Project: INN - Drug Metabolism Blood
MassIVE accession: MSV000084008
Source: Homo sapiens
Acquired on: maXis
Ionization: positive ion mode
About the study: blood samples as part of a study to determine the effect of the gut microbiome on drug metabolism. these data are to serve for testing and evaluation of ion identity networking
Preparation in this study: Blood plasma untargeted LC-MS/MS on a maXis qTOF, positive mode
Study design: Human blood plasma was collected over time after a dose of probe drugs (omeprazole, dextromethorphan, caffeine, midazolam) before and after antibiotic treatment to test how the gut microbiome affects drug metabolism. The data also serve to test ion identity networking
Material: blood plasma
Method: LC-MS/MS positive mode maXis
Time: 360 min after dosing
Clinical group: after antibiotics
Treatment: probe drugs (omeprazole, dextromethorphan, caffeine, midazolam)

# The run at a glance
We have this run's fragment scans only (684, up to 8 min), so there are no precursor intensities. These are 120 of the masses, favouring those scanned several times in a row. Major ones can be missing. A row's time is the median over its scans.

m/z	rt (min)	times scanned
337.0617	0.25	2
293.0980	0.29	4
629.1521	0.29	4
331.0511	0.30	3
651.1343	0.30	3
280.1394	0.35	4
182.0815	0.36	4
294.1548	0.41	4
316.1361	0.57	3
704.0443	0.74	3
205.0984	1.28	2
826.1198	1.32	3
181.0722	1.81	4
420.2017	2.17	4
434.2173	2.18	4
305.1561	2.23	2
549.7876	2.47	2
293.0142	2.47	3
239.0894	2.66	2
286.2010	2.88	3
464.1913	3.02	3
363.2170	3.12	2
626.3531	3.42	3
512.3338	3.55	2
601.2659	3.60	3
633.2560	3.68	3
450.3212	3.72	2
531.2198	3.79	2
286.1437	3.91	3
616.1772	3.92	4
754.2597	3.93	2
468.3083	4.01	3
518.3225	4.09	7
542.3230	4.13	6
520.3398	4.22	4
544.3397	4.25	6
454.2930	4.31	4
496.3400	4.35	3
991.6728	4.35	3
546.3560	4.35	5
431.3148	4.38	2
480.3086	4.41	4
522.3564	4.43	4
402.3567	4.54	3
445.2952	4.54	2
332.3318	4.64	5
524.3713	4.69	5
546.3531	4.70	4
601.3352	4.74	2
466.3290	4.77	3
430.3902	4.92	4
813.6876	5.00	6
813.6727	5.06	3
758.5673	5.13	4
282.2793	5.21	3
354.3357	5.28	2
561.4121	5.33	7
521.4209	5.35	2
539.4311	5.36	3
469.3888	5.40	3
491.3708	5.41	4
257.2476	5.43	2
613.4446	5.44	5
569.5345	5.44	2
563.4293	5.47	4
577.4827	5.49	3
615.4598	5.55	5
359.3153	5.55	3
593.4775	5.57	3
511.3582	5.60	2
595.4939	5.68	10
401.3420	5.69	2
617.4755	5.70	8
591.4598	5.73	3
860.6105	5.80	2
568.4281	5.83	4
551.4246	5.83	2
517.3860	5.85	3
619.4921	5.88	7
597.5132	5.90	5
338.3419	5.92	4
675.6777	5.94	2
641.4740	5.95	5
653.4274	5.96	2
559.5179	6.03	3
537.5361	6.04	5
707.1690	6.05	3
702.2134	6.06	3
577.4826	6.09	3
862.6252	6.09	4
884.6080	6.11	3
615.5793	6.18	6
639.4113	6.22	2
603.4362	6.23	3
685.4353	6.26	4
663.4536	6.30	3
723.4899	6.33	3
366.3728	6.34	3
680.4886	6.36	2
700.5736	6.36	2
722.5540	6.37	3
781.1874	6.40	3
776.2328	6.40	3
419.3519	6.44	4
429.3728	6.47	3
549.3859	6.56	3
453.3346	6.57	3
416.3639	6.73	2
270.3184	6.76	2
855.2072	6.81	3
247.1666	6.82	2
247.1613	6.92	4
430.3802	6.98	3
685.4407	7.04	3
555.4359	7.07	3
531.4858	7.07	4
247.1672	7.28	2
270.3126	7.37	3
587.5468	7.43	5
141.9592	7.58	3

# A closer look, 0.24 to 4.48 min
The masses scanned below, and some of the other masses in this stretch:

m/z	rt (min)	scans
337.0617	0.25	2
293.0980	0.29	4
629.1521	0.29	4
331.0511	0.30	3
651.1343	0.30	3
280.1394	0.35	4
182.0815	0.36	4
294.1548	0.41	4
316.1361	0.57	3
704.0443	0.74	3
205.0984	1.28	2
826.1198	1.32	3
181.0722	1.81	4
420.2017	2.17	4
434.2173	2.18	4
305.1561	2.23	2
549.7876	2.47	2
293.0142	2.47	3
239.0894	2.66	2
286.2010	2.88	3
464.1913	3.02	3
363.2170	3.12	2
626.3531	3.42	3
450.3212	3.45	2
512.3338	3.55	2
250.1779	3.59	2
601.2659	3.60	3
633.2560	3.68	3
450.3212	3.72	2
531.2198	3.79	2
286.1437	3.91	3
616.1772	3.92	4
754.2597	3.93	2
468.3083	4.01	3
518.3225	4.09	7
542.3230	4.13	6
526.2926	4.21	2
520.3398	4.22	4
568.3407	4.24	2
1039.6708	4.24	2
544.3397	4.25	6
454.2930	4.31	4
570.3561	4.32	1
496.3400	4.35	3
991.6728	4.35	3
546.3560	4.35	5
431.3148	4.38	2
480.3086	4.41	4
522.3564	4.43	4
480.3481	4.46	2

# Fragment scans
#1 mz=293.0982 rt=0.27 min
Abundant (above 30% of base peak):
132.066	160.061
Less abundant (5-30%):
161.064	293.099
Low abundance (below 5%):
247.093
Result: Neutral formula C10H16N2O8 ([M+H]+); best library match EDTA, SMILES O=C(O)CN(CCN(CC(=O)O)CC(=O)O)CC(=O)O. (Organic acids and derivatives / Carboxylic acids and derivatives).
Peak assignments:
- 132.066 C5H10NO3+ loss of C5H7NO5
- 160.061 C6H10NO4+ (*CCN(CC(=O)O)CC(=O)O)
- 247.093 C9H15N2O6+ loss of CH2O2
- 293.099 C10H17N2O8+ precursor

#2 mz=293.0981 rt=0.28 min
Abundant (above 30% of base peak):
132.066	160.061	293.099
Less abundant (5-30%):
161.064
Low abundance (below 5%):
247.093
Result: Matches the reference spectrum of EDTA. Formula C10H16N2O8, ion [M+H]+, structure O=C(O)CN(CCN(CC(=O)O)CC(=O)O)CC(=O)O. Compound class: Organic acids and derivatives / Carboxylic acids and derivatives.
Peak assignments:
- 132.066 C5H10NO3+ loss of C5H7NO5
- 160.061 C6H10NO4+ (*CCN(CC(=O)O)CC(=O)O)
- 247.093 C9H15N2O6+ loss of CH2O2
- 293.099 C10H17N2O8+ precursor

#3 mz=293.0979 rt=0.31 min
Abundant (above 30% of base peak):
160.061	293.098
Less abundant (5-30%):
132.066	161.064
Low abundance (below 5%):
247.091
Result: [M+H]+ of EDTA (C10H16N2O8); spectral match. O=C(O)CN(CCN(CC(=O)O)CC(=O)O)CC(=O)O Isomers are not excluded. Compound class: Carboxylic acids and derivatives.
Peak assignments:
- 132.066 C5H10NO3+ loss of C5H7NO5
- 160.061 C6H10NO4+ (*CCN(CC(=O)O)CC(=O)O)
- 293.098 C10H17N2O8+ precursor

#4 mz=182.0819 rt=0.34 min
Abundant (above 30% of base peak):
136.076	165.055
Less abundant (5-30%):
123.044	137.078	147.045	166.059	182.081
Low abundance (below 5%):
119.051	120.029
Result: [M+H]+, C9H11NO3, NC(Cc1ccc(O)cc1)C(=O)O, Tyrosine [level 2] Regioisomers cannot be ruled out by MS2.
Peak assignments:
- 123.044 C7H7O2+ loss of C2H5NO
- 136.076 C8H10NO+ loss of CH2O2
- 147.045 C9H7O2+ loss of H2O + NH3
- 165.055 C9H9O3+ loss of NH3
- 182.081 C9H12NO3+ precursor

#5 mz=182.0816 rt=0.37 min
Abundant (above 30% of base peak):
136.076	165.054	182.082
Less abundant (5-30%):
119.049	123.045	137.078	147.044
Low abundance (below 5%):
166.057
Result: Neutral formula C9H11NO3 ([M+H]+); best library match Tyrosine, SMILES OC(=O)C(N)Cc1ccc(O)cc1.
Peak assignments:
- 119.049 C8H7O+ loss of CH5NO2
- 136.076 C8H10NO+ loss of CH2O2
- 147.044 C9H7O2+ loss of H2O + NH3
- 165.054 C9H9O3+ loss of NH3
- 182.082 C9H12NO3+ precursor

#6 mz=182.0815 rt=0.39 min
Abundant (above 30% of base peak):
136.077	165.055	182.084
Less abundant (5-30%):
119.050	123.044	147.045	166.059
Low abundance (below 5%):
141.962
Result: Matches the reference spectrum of Tyrosine. Formula C9H11NO3, ion [M+H]+, structure NC(Cc1ccc(O)cc1)C(=O)O.
Peak assignments:
- 119.050 C8H7O+ loss of CH5NO2
- 123.044 C7H7O2+ loss of C2H5NO
- 165.055 C9H9O3+ loss of NH3

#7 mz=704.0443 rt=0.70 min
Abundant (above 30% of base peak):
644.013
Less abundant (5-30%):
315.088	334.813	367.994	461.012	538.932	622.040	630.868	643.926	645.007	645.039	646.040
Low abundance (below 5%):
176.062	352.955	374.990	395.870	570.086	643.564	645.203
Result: Formula only (level 4): C19H21ClF3N3O20, [M+H]+.
Peak assignments:
- 644.013 C18H18ClF3NO19+ loss of CH4N2O
- 645.007 C17H17ClF3N2O19+ loss of C2H5NO

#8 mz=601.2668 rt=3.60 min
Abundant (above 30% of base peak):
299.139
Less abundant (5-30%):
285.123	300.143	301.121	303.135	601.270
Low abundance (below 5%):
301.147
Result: The ion is C33H37N4O7+. Likely class: Tetrapyrroles and derivatives.
Peak assignments:
- 285.123 C16H17N2O3+
- 299.139 C17H19N2O3+
- 303.135 C16H19N2O4+
- 601.270 C33H37N4O7+ precursor

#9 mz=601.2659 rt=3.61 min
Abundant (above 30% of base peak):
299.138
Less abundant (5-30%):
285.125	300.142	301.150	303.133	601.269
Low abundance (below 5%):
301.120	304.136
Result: The ion is C33H37N4O7+. Likely class: Tetrapyrroles and derivatives.
Peak assignments:
- 299.138 C17H19N2O3+
- 301.150 C12H21N4O5+
- 303.133 C16H19N2O4+
- 601.269 C33H37N4O7+ precursor

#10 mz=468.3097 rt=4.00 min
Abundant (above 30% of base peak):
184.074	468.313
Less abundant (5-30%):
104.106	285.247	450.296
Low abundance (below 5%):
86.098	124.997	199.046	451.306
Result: Lipid: LPC 14:0 (C22H46NO7P, [M+H]+).
Peak assignments:
- 184.074 C5H15NO4P+
- 468.313 C22H47NO7P+ precursor

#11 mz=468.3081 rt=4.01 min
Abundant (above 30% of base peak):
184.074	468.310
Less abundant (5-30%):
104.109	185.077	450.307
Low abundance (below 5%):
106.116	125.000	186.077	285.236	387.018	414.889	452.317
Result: The ion is C22H47NO7P+. Likely class: Glycerophospholipids. A better scan would help confirm this.
Peak assignments:
- 125.000 C2H6O4P+
- 184.074 C5H15NO4P+
- 468.310 C22H47NO7P+ precursor

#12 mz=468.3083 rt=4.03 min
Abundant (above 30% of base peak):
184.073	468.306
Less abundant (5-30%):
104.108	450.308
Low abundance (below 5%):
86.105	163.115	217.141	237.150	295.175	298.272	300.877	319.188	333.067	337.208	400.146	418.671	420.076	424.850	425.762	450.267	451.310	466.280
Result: Fragments are those of a lysophosphatidylcholine. Mass fits LPC 14:0, C22H46NO7P, as [M+H]+.
Peak assignments:
- 184.073 C5H15NO4P+
- 468.306 C22H47NO7P+ precursor

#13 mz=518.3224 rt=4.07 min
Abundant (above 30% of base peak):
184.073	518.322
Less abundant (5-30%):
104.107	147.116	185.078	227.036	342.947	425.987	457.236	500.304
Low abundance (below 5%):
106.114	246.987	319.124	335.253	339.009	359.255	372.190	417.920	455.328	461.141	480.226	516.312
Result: Fragments are those of a lysophosphatidylcholine. Mass fits LPC 18:3, C26H48NO7P, as [M+H]+. Double-bond position and branching are not determined.
Peak assignments:
- 104.107 C5H14NO+
- 147.116 C11H15+
- 184.073 C5H15NO4P+
- 518.322 C26H49NO7P+ precursor

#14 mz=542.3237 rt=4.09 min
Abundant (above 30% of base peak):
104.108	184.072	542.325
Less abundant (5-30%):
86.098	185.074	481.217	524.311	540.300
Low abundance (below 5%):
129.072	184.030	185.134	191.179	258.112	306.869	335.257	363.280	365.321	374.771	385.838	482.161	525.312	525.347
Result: Lipid: LPC 20:5 (C28H48NO7P, [M+H]+).
Peak assignments:
- 104.108 C5H14NO+
- 191.179 C14H23+
- 258.112 C15H16NO3+
- 335.257 C21H35O3+
- 365.321 C27H41+
- 542.325 C28H49NO7P+ precursor

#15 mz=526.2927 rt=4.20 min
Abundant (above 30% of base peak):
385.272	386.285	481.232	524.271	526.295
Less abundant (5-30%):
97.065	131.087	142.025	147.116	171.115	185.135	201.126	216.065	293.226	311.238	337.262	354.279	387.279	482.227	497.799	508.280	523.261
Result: [M+H]+ of LPE 22:6, C27H44NO7P (rule-based lipid annotation).
Peak assignments:
- 97.065 C6H9O+
- 147.116 C11H15+
- 216.065 C12H10NO3+
- 293.226 C22H29+
- 311.238 C22H31O+
- 354.279 C24H36NO+ loss of C3H9O6P
- 526.295 C27H45NO7P+ precursor

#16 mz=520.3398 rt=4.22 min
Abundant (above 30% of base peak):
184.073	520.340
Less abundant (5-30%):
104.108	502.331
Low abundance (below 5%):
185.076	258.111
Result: [M+H]+ of LPC 18:2, C26H50NO7P (rule-based lipid annotation).
Peak assignments:
- 104.108 C5H14NO+
- 184.073 C5H15NO4P+
- 502.331 C26H49NO6P+ loss of H2O
- 520.340 C26H51NO7P+ precursor

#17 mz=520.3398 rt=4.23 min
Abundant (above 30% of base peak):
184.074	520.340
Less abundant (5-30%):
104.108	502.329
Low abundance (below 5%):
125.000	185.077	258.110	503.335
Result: LPC 18:2, C26H50NO7P, [M+H]+; lysophosphatidylcholine by its class-specific fragments.
Peak assignments:
- 184.074 C5H15NO4P+
- 502.329 C26H49NO6P+ loss of H2O
- 520.340 C26H51NO7P+ precursor

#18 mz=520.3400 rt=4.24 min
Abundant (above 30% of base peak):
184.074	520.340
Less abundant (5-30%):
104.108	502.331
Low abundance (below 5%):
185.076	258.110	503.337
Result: Lipid: LPC 18:2 (C26H50NO7P, [M+H]+).
Peak assignments:
- 104.108 C5H14NO+
- 184.074 C5H15NO4P+
- 502.331 C26H49NO6P+ loss of H2O
- 520.340 C26H51NO7P+ precursor

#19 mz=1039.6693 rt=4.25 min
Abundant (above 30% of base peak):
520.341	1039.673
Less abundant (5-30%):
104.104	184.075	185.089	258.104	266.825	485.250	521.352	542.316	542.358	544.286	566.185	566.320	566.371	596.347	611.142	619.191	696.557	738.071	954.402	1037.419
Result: Elutes with scan 16, and together they fit one molecule, C26H50NO7P, as [M+H]+ there and [2M+H]+ here. So this ion is probably C52H101N2O14P2+.

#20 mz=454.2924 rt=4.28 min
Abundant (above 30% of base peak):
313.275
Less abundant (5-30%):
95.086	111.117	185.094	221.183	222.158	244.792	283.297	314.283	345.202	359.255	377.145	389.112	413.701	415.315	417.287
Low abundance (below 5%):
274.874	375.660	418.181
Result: lysophosphatidylethanolamine; LPE 16:0; C21H44NO7P; [M+H]+.
Peak assignments:
- 95.086 C7H11+
- 111.117 C8H15+
- 185.094 C6H18O4P+

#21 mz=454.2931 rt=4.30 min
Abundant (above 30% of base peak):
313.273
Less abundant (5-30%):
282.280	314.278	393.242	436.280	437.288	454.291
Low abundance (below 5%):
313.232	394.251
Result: Level 3: LPE 16:0 | C21H44NO7P | [M+H]+.
Peak assignments:
- 282.280 C18H36NO+ loss of C3H9O6P
- 313.273 C19H37O3+ loss of C2H8NO4P
- 454.291 C21H45NO7P+ precursor

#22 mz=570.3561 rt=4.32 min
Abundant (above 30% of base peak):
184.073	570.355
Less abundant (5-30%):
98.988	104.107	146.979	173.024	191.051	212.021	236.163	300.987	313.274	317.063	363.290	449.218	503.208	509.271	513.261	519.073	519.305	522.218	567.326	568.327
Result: Tentatively the lipid LPC 22:5 (C30H52NO7P, [M+H]+).
Peak assignments:
- 104.107 C5H14NO+
- 184.073 C5H15NO4P+
- 313.274 C19H37O3+
- 363.290 C23H39O3+
- 570.355 C30H53NO7P+ precursor

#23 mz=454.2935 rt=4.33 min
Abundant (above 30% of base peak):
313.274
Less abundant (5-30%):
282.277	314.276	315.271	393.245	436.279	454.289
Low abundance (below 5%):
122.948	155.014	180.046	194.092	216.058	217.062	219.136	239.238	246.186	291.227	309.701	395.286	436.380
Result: [M+H]+ of LPE 16:0, C21H44NO7P (rule-based lipid annotation).
Peak assignments:
- 313.274 C19H37O3+ loss of C2H8NO4P
- 454.289 C21H45NO7P+ precursor

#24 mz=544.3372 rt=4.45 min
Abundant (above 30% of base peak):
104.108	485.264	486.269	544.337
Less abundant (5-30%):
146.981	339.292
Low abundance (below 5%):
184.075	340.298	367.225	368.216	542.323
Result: C26H52NNaO7P+; most likely C26H52NO7P as [M+Na]+. No structure assigned. Likely class: Glycerophospholipids.
Peak assignments:
- 104.108 C5H14NO+
- 146.981 C2H5NaO4P+
- 184.075 C12H10NO+
- 339.292 C24H37N+•
- 367.225 C17H36O6P+ loss of C9H16NNaO
- 485.264 C23H43NaO7P+ loss of C3H9N
- 544.337 C26H52NNaO7P+ precursor

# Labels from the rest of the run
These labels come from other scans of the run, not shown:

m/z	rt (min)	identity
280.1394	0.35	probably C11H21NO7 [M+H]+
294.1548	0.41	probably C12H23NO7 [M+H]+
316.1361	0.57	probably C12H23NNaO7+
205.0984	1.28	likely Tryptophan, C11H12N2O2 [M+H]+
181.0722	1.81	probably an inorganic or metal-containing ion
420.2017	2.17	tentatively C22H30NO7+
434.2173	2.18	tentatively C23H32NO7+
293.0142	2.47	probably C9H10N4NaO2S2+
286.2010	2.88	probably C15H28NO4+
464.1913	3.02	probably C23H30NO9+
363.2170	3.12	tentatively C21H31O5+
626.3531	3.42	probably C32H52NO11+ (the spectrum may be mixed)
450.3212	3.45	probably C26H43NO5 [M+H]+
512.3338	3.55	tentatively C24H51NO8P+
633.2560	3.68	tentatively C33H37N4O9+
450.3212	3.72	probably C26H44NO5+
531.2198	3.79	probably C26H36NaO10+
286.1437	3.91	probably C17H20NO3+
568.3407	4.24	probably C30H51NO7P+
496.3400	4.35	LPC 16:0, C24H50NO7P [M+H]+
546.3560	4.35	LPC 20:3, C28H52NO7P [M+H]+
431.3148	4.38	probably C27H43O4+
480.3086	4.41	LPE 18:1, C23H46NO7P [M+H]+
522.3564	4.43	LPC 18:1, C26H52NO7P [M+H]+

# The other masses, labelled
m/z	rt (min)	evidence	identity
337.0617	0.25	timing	probably [M+2Na-H]+ of the molecule that gives 293.0980 (putatively EDTA), usually a lab contaminant
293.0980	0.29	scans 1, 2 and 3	putatively EDTA, C10H16N2O8 [M+H]+, usually a lab contaminant
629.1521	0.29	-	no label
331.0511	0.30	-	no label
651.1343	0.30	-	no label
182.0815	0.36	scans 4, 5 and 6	putatively Tyrosine, C9H11NO3 [M+H]+
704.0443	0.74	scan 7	probably C19H21ClF3N3O20 [M+H]+
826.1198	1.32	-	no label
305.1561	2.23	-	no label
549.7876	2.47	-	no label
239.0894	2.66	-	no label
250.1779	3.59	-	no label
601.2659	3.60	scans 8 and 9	C33H37N4O7+
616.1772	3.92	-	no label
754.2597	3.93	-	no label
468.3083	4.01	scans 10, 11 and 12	LPC 14:0, C22H46NO7P [M+H]+
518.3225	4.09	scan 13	LPC 18:3, C26H48NO7P [M+H]+
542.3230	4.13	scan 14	LPC 20:5, C28H48NO7P [M+H]+
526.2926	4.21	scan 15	LPE 22:6, C27H44NO7P [M+H]+
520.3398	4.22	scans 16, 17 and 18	LPC 18:2, C26H50NO7P [M+H]+
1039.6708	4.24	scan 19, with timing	probably [2M+H]+ of the molecule that gives 520.3398 (LPC 18:2)
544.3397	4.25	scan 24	probably C26H52NO7P [M+Na]+
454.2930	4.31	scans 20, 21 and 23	LPE 16:0, C21H44NO7P [M+H]+
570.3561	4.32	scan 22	tentatively LPC 22:5, C30H52NO7P [M+H]+
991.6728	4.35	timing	probably [2M+H]+ of the molecule that gives 496.3400 (LPC 16:0)
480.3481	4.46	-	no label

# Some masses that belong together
- At 0.29 min, 2 masses probably come from one molecule, putatively EDTA (C10H16N2O8), usually a lab contaminant: 293.0980 [M+H]+ and 337.0617 [M+2Na-H]+.
- At 4.22 min, 2 masses probably come from one molecule, LPC 18:2 (C26H50NO7P): 520.3398 [M+H]+ and 1039.6708 [2M+H]+.
- At 4.35 min, 2 masses probably come from one molecule, LPC 16:0 (C24H50NO7P): 496.3400 [M+H]+ and 991.6728 [2M+H]+.